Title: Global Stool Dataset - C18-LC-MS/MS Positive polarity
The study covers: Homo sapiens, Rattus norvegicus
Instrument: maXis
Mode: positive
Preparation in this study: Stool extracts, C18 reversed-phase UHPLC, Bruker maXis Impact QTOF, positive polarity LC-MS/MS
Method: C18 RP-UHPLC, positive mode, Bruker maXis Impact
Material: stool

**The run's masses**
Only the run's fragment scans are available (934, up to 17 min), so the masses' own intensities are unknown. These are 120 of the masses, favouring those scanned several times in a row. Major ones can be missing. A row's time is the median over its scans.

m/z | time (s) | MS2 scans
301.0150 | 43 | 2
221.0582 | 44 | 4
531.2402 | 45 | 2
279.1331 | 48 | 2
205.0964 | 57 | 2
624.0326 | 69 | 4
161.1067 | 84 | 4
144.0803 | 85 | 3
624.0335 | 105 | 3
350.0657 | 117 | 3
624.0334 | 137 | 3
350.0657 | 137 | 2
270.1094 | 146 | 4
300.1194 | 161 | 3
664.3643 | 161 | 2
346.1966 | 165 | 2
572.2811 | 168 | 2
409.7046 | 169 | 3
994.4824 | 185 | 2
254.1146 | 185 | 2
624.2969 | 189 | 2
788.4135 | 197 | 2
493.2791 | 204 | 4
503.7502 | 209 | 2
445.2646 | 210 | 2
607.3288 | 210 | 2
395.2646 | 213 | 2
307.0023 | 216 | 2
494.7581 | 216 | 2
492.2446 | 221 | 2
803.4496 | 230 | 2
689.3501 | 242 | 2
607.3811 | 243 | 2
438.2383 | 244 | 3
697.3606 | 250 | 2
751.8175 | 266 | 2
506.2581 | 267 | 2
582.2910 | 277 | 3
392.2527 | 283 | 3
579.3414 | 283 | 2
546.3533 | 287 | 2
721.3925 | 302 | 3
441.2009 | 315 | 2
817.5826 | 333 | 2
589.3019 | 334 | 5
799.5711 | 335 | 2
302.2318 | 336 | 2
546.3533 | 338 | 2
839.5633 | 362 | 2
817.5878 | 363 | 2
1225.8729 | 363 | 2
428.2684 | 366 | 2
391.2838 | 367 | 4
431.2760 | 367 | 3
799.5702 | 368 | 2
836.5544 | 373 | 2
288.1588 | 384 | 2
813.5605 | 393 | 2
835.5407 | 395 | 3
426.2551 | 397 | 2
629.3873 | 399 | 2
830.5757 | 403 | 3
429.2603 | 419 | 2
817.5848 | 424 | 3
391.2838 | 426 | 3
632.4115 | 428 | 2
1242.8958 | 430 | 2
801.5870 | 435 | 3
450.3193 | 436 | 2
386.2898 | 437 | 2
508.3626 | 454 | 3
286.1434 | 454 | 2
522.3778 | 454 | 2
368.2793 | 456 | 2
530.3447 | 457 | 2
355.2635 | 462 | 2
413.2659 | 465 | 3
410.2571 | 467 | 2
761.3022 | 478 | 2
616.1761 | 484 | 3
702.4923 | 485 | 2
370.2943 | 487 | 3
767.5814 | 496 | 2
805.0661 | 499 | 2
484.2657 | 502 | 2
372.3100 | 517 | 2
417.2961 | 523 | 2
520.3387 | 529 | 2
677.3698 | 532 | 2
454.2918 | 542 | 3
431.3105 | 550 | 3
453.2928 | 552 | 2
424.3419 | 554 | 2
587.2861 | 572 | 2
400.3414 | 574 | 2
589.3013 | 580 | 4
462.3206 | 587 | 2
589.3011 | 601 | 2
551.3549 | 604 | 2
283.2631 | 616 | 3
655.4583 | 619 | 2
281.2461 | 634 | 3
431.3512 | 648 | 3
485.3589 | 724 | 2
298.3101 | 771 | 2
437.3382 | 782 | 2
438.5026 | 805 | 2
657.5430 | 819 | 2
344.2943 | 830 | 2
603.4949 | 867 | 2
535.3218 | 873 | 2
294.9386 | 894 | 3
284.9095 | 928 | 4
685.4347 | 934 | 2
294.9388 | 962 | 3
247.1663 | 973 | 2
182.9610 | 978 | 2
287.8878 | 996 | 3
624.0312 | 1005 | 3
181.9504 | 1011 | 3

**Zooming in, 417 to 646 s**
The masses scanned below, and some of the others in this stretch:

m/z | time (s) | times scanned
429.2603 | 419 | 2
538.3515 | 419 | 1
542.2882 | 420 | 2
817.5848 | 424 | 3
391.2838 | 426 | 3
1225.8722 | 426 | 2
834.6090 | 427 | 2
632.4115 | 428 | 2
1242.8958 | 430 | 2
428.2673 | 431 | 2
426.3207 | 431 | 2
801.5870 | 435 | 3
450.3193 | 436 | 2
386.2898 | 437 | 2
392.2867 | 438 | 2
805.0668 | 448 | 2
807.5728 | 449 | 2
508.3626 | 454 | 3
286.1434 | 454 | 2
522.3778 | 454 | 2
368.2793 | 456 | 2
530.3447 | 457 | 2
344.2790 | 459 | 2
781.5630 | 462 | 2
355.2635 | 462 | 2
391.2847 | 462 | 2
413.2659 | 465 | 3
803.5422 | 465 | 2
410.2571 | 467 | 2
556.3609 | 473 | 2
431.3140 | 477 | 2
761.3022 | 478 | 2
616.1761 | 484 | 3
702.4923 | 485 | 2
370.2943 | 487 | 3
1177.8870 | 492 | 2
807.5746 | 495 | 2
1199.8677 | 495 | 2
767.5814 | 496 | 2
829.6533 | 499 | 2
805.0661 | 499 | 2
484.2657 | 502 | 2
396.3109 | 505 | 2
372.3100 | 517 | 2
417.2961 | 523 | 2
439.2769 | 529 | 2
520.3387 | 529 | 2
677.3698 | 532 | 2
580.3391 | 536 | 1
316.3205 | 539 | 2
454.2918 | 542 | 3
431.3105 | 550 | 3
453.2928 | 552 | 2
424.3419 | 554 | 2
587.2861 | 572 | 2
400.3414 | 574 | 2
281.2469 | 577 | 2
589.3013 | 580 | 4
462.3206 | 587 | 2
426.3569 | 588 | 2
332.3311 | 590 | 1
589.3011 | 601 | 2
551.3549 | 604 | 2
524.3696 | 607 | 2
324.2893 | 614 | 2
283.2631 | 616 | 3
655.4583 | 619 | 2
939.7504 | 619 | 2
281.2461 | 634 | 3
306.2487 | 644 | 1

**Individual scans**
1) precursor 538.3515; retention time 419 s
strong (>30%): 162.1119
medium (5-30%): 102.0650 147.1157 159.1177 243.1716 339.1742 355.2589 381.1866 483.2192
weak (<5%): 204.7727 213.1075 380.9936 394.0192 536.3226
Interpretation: Small ions: 147.1157 C11H15+, 102.0650 C3H8N3O+.

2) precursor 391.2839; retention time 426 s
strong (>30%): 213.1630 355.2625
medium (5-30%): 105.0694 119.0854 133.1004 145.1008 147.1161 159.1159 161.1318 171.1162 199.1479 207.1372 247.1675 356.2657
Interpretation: Ion formula C24H39O4+; adduct and structure open. (p = 1.00) Class: Steroids and steroid derivatives.

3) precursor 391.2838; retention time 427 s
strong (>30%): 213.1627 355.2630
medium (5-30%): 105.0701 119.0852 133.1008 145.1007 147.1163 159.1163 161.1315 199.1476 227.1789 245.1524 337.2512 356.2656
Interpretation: Ion formula C24H39O4+; adduct and structure open. (p = 1.00) Class: Steroids and steroid derivatives.

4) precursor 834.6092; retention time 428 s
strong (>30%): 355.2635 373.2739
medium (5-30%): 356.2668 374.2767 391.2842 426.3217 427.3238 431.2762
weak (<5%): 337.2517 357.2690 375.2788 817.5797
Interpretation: Fragments: 373.2739 C24H37O3+, 355.2635 C24H35O2+. Ion formula C48H84NO10+; adduct and structure open. (p = 0.97) Class: Steroids and steroid derivatives.

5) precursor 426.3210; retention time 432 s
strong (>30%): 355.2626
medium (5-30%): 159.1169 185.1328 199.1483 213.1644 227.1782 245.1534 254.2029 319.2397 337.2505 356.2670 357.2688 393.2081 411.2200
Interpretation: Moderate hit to cholic acid, C1(C(C)CCC(=O)O)CCC2C3C(O)CC4CC(O)CCC4(C)C3CC(O)C12C; C24H40O5 as [M+NH4]+. The formula is firmer than the structure. Compound class: Steroids and steroid derivatives.

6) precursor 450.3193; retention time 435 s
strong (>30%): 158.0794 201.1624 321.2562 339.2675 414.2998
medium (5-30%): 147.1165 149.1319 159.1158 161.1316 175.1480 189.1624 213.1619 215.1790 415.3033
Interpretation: [M+H]+ of C26H43NO5. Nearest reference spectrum Glycoursodeoxycholic acid, C12C(O)CC3CC(O)CCC3(C)C1CCC1(C)C(C(C)CCC(=O)NCC(=O)O)CCC21; the fit is partial, so an isomer is as likely. The spectrum does not separate it from glycodeoxycholic acid (CC(CCC(=O)NCC(=O)O)C1CCC2C3CCC4CC(O)CCC4(C)C3CC(O)C12C). Belongs to Steroids and steroid derivatives.

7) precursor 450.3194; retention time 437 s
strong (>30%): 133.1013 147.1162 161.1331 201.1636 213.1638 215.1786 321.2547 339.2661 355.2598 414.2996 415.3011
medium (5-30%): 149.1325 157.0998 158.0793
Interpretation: Glycoursodeoxycholic acid, CC(CCC(=O)NCC(=O)O)C1CCC2C3C(O)CC4CC(O)CCC4(C)C3CCC12C or a close isomer (C26H43NO5, [M+H]+). (p = 0.95). Class: Steroids and steroid derivatives.
Structure candidates for C26H43NO5 [M+H]+, most likely first: Glycoursodeoxycholic acid, CC(CCC(=O)NCC(=O)O)C1CCC2C3C(O)CC4CC(O)CCC4(C)C3CCC12C (0.48); glycodeoxycholic acid, CC(CCC(=O)NCC(=O)O)C1CCC2C3CCC4CC(O)CCC4(C)C3CC(O)C12C (0.05); other (0.47)

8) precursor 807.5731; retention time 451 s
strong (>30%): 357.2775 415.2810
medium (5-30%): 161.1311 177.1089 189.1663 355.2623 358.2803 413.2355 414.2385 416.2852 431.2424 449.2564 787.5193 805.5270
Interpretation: Assigned product ions: 431.2424 C25H35O6+, 355.2623 C24H35O2+, 161.1311 C12H17+. Ion formula C48H80NaO8+; adduct and structure open. (p = 1.00) Class: Steroids and steroid derivatives.

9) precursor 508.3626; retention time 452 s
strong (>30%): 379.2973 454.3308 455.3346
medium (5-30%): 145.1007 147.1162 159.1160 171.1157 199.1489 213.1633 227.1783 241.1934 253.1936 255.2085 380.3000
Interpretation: Assigned product ions: 454.3308 C29H44NO3+, 379.2973 C27H39O+, 253.1936 C19H25+, 227.1783 C17H23+. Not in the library, but it fragments like Anhydroscymnol (CC(CCC1OCC1CO)C1CCC2C3C(O)CC4CC(O)CCC4(C)C3CC(O)C12C) offset by +57.0215 = +C2H3NO. Likely C29H49NO6, observed as [M+H]+. Treat the relationship as a lead only.

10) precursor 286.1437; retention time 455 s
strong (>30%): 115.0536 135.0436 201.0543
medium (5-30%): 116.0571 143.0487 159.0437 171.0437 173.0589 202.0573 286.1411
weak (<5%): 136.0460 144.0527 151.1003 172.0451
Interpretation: [M+H]+ of C17H19NO3. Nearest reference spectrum Piperine, O=C(C=CC=Cc1ccc2c(c1)OCO2)N1CCCCC1; the fit is partial, so an isomer is as likely. Class: Alkaloids and derivatives.

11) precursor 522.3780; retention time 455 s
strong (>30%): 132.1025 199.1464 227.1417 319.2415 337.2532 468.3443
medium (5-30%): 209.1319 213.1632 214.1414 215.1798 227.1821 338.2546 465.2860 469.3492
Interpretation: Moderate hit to Leucocholic acid, CC(C)CC(NC(=O)CCC(C)C1CCC2C3C(O)CC4CC(O)CCC4(C)C3CC(O)C12C)C(=O)O; C30H51NO6 as [M+H]+. The formula is firmer than the structure.

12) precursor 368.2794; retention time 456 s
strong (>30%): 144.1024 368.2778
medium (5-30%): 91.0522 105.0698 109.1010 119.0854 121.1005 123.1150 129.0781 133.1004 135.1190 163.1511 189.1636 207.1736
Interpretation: Ion formula C21H38NO4+; adduct and structure open. (p = 0.99)

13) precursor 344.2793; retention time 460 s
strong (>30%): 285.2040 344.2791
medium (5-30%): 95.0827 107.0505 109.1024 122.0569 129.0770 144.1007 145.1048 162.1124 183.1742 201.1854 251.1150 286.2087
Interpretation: Ion formula C19H38NO4+; adduct and structure open. (p = 1.00) Class: Fatty Acyls.

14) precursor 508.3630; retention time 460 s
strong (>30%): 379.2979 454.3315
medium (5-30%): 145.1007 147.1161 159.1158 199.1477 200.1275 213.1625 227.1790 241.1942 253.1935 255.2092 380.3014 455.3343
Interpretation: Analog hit: Anhydroscymnol | CC(CCC1OCC1CO)C1CCC2C3C(O)CC4CC(O)CCC4(C)C3CC(O)C12C | [M+H]+ | delta +57.0215 | +C2H3NO. That gives C29H49NO6 ([M+H]+). The formula is firmer than the structure.

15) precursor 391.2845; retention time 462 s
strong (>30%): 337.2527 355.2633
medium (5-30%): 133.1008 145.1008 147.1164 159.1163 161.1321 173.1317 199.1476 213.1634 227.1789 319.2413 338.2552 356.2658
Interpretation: Fragments: 355.2633 C24H35O2+, 337.2527 C24H33O+, 159.1163 C12H15+. Ion formula C24H39O4+; adduct and structure open. (p = 1.00) Class: Steroids and steroid derivatives. Possibly formed in the source.

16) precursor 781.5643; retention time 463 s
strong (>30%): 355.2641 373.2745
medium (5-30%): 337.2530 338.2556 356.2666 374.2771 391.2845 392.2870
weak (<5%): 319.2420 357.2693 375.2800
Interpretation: Ion formula C48H77O8+; adduct and structure open. (p = 1.00) Class: Steroids and steroid derivatives.

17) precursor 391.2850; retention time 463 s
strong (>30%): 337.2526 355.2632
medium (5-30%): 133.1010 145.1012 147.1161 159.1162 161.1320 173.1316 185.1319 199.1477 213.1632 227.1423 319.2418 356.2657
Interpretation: Fragments: 355.2632 C24H35O2+, 337.2526 C24H33O+. Ion formula C24H39O4+; adduct and structure open. (p = 1.00) Class: Steroids and steroid derivatives. Possibly formed in the source.

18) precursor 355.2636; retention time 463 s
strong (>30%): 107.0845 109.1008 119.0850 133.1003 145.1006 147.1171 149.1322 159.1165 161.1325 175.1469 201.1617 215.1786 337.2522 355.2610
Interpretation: Ion formula C24H35O2+; adduct and structure open. (p = 0.99) Class: Steroids and steroid derivatives. Possibly formed in the source.

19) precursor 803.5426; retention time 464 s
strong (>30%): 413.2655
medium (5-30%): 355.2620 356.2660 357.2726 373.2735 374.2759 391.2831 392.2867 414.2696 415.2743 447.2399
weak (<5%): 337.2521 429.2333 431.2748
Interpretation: Fragment formulas: 373.2735 C24H37O3+, 357.2726 C22H38NaO2+, 355.2620 C24H35O2+. Ion formula C48H76NaO8+; adduct and structure open. (p = 1.00) Class: Steroids and steroid derivatives.

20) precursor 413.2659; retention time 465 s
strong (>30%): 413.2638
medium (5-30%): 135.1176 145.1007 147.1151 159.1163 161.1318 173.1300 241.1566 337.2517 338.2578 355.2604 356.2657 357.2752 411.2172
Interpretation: Ion C24H38NaO4+, likely [M+Na]+ of C24H38O4; structure open. (p = 0.74) Class: Steroids and steroid derivatives. Another ion of the same compound would help confirm this.

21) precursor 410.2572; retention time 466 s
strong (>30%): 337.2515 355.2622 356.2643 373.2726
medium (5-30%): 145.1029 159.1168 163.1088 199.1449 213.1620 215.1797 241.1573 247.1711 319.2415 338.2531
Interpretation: Small ions: 159.1168 C12H15+.

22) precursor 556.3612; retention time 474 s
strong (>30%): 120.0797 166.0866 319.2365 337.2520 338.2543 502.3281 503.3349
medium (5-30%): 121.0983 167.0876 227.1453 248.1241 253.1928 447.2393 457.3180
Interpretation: Neutral losses: 3 H2O to 502.3281. Fragment formulas: 503.3349 C30H47O6+, 502.3281 C33H44NO3+, 337.2520 C24H33O+, 253.1928 C19H25+, 166.0866 C9H12NO2+, 120.0797 C8H10N+. [M+H]+ of C33H49NO6; probably Phe-CA, CC(CCC(=O)NC(Cc1ccccc1)C(=O)O)C1CCC2C3C(O)CC4CC(O)CCC4(C)C3CC(O)C12C or a near isomer. (p = 0.84). Class: Steroids and steroid derivatives.
Structure candidates for C33H49NO6 [M+H]+, most likely first: Phe-CA, CC(CCC(=O)NC(Cc1ccccc1)C(=O)O)C1CCC2C3C(O)CC4CC(O)CCC4(C)C3CC(O)C12C (0.40); other (0.60)

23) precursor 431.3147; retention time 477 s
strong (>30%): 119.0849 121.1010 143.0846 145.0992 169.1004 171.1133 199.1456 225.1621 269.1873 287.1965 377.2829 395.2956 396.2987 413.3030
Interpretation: Ion formula C27H43O4+; adduct and structure open. (p = 1.00) Class: Steroids and steroid derivatives.

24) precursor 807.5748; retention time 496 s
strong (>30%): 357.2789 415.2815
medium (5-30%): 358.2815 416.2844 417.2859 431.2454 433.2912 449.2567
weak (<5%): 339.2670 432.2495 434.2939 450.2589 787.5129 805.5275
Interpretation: Ion formula C48H80NaO8+; adduct and structure open. (p = 1.00) Class: Steroids and steroid derivatives.

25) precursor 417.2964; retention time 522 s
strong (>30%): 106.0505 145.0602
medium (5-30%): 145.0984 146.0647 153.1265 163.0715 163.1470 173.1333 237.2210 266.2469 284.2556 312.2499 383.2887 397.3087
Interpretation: Fragment formulas: 284.2556 C17H34NO2+, 266.2469 C17H32NO+, 237.2210 C16H29O+, 163.0715 C5H11N2O4+, 145.0602 C5H9N2O3+, 106.0505 C3H8NO3+. Ion C21H41N2O6+, likely [M+H]+ of C21H40N2O6; structure open. (p = 0.91).
Structure candidates for C21H40N2O6 [M+H]+, most likely first: CCCCCCCCCCCCCC(O)CC(=O)NCC(=O)NC(CO)C(=O)O (in silico) (0.13); CC(C)CCCCCCCCCCC(O)CC(=O)NCC(=O)NC(CO)C(=O)O (in silico) (0.07); other (0.80)

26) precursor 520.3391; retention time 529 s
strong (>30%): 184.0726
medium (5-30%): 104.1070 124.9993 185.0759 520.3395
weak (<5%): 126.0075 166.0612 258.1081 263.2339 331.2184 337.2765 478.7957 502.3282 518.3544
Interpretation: LPC 18:2, C26H50NO7P, [M+H]+; lysophosphatidylcholine by its class-specific fragments.

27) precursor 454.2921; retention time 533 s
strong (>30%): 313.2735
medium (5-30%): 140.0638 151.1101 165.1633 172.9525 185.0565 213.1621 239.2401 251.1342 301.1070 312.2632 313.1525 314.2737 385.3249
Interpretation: Lipid: LPE 16:0 (C21H44NO7P, [M+H]+). Branching and the place of the chain on the backbone are not determined.

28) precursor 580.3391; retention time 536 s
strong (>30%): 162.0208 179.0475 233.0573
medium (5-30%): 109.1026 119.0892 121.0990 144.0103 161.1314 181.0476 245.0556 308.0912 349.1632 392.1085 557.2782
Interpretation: Assigned product ions: 162.0208 C5H8NO3S+, 161.1314 C12H17+. Ion C30H50N3O6S+, likely [M+H]+ of C30H49N3O6S; structure open. (p = 0.76).
Structure candidates for C30H49N3O6S [M+H]+, most likely first: CC(C)=CCCC(C)=CCCC(C)=CCCC(C)=CCSCC(NC(=O)CCC(N)C(=O)O)C(=O)NCC(=O)O (0.44); CC(C)=CCCC(C)=CCCC(C)=CCCC(C)=CCNC(CCC(=O)NC(CS)C(=O)NCC(=O)O)C(=O)O (0.16); other (0.40)

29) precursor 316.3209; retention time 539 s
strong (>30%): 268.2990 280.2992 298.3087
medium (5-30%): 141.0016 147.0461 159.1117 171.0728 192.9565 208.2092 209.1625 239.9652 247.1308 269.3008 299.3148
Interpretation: Fragments: 298.3087 C19H40NO+, 280.2992 C19H38N+, 268.2990 C18H38N+. Ion formula C19H42NO2+; adduct and structure open. (p = 0.94)

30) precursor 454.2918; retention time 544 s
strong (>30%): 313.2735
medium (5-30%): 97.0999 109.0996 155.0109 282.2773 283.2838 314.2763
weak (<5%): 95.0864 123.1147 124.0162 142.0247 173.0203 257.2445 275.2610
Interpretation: LPE 16:0, C21H44NO7P, [M+H]+; lysophosphatidylethanolamine by its class-specific fragments.

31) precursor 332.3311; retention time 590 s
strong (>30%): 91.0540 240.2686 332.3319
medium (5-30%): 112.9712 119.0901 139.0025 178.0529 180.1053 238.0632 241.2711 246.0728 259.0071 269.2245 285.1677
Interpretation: Peaks explained: 240.2686 C16H34N+, 91.0540 C7H7+. [M]+ of C23H42N; a weak lead is Benzyl-dimethyl-tetradecylammonium, CCCCCCCCCCCCCC[N+](C)(C)Cc1ccccc1 or something close to it. (p = 0.58) Class: Benzene and substituted derivatives.

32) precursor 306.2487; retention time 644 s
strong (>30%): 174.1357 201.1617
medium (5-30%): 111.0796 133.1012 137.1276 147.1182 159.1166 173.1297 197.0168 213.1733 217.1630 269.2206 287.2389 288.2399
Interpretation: No annotation.

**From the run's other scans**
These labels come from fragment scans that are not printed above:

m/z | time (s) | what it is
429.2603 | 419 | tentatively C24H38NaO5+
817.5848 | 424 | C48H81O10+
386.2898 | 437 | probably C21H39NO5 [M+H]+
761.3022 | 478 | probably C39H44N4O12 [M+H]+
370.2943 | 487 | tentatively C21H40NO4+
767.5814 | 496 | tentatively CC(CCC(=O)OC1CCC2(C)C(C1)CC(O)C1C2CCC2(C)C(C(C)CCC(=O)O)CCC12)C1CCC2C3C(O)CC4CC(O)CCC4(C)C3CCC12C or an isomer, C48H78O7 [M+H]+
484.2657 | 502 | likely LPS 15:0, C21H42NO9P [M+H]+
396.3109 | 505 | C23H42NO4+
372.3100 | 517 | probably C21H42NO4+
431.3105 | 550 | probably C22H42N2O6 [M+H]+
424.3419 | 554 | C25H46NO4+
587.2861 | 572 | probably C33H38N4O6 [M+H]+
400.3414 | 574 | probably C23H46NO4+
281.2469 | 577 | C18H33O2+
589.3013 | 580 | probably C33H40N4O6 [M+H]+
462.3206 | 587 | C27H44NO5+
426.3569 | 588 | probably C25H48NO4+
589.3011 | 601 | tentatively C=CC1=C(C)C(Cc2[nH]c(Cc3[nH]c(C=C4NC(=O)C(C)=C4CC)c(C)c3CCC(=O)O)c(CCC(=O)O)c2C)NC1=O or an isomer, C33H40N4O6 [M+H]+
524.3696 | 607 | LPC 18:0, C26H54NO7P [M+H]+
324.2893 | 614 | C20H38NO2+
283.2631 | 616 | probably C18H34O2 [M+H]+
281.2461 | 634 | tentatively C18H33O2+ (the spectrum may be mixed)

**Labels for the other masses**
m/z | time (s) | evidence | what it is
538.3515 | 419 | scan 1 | not assigned
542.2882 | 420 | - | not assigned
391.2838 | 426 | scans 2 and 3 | C24H39O4+
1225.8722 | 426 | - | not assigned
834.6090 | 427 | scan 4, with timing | probably [2M+NH4]+ of the molecule that gives 426.3207 (tentatively cholic acid or an isomer)
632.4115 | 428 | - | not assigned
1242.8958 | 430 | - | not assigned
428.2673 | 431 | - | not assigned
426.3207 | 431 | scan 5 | tentatively cholic acid or an isomer, C24H40O5 [M+NH4]+
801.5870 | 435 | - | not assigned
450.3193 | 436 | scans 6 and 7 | Glycoursodeoxycholic acid or an isomer, C26H43NO5 [M+H]+
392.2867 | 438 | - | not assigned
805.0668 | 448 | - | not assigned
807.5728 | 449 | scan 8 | C48H80NaO8+
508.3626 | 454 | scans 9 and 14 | probably C29H49NO6 [M+H]+
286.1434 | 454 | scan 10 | tentatively Piperine or an isomer, C17H19NO3 [M+H]+
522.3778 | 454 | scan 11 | tentatively Leucocholic acid or an isomer, C30H51NO6 [M+H]+
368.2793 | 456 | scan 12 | C21H38NO4+
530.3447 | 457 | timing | probably [M+Na]+ of the molecule that gives 508.3626 (C29H49NO6)
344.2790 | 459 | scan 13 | C19H38NO4+
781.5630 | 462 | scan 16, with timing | probably [2M+H]+ of the molecule that gives 413.2659 (C24H38O4)
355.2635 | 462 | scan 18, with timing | probably [M+H-2H2O]+ of the molecule that gives 413.2659 (C24H38O4)
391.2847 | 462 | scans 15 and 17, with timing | probably [M+H]+ of the molecule that gives 413.2659 (C24H38O4)
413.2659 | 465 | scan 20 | probably C24H38O4 [M+Na]+
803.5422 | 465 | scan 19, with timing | probably [2M+Na]+ of the molecule that gives 413.2659 (C24H38O4)
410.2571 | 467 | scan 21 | not assigned
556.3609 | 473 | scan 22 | likely Phe-CA or an isomer, C33H49NO6 [M+H]+
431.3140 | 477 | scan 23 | C27H43O4+
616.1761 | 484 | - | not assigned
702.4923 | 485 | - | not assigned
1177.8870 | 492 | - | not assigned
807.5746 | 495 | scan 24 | C48H80NaO8+
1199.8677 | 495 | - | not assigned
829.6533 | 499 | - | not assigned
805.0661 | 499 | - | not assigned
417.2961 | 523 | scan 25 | probably C21H40N2O6 [M+H]+
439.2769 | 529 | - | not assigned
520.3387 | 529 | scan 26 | LPC 18:2, C26H50NO7P [M+H]+
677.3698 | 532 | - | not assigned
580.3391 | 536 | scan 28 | probably C30H49N3O6S [M+H]+
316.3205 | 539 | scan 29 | C19H42NO2+
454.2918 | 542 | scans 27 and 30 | LPE 16:0, C21H44NO7P [M+H]+
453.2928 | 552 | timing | probably [M+Na]+ of the molecule that gives 431.3105 (C22H42N2O6)
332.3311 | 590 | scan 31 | tentatively Benzyl-dimethyl-tetradecylammonium or an isomer, C23H42N [M]+, usually a lab contaminant
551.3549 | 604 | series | likely an ethoxylated polymer, in a series 44.026 Da apart in neutral mass
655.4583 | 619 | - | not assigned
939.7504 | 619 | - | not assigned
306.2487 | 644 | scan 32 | not assigned

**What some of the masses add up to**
- At 431 s, 2 masses probably come from one molecule, tentatively cholic acid or an isomer (C24H40O5): 426.3207 [M+NH4]+ and 834.6090 [2M+NH4]+.
- At 454 s, 2 masses probably come from one molecule, C29H49NO6: 508.3626 [M+H]+ and 530.3447 [M+Na]+.
- At 465 s, 5 masses probably come from one molecule, C24H38O4: 413.2659 [M+Na]+, 391.2847 [M+H]+, 355.2635 [M+H-2H2O]+, 781.5630 [2M+H]+ and 803.5422 [2M+Na]+.
- At 550 s, 2 masses probably come from one molecule, C22H42N2O6: 431.3105 [M+H]+ and 453.2928 [M+Na]+.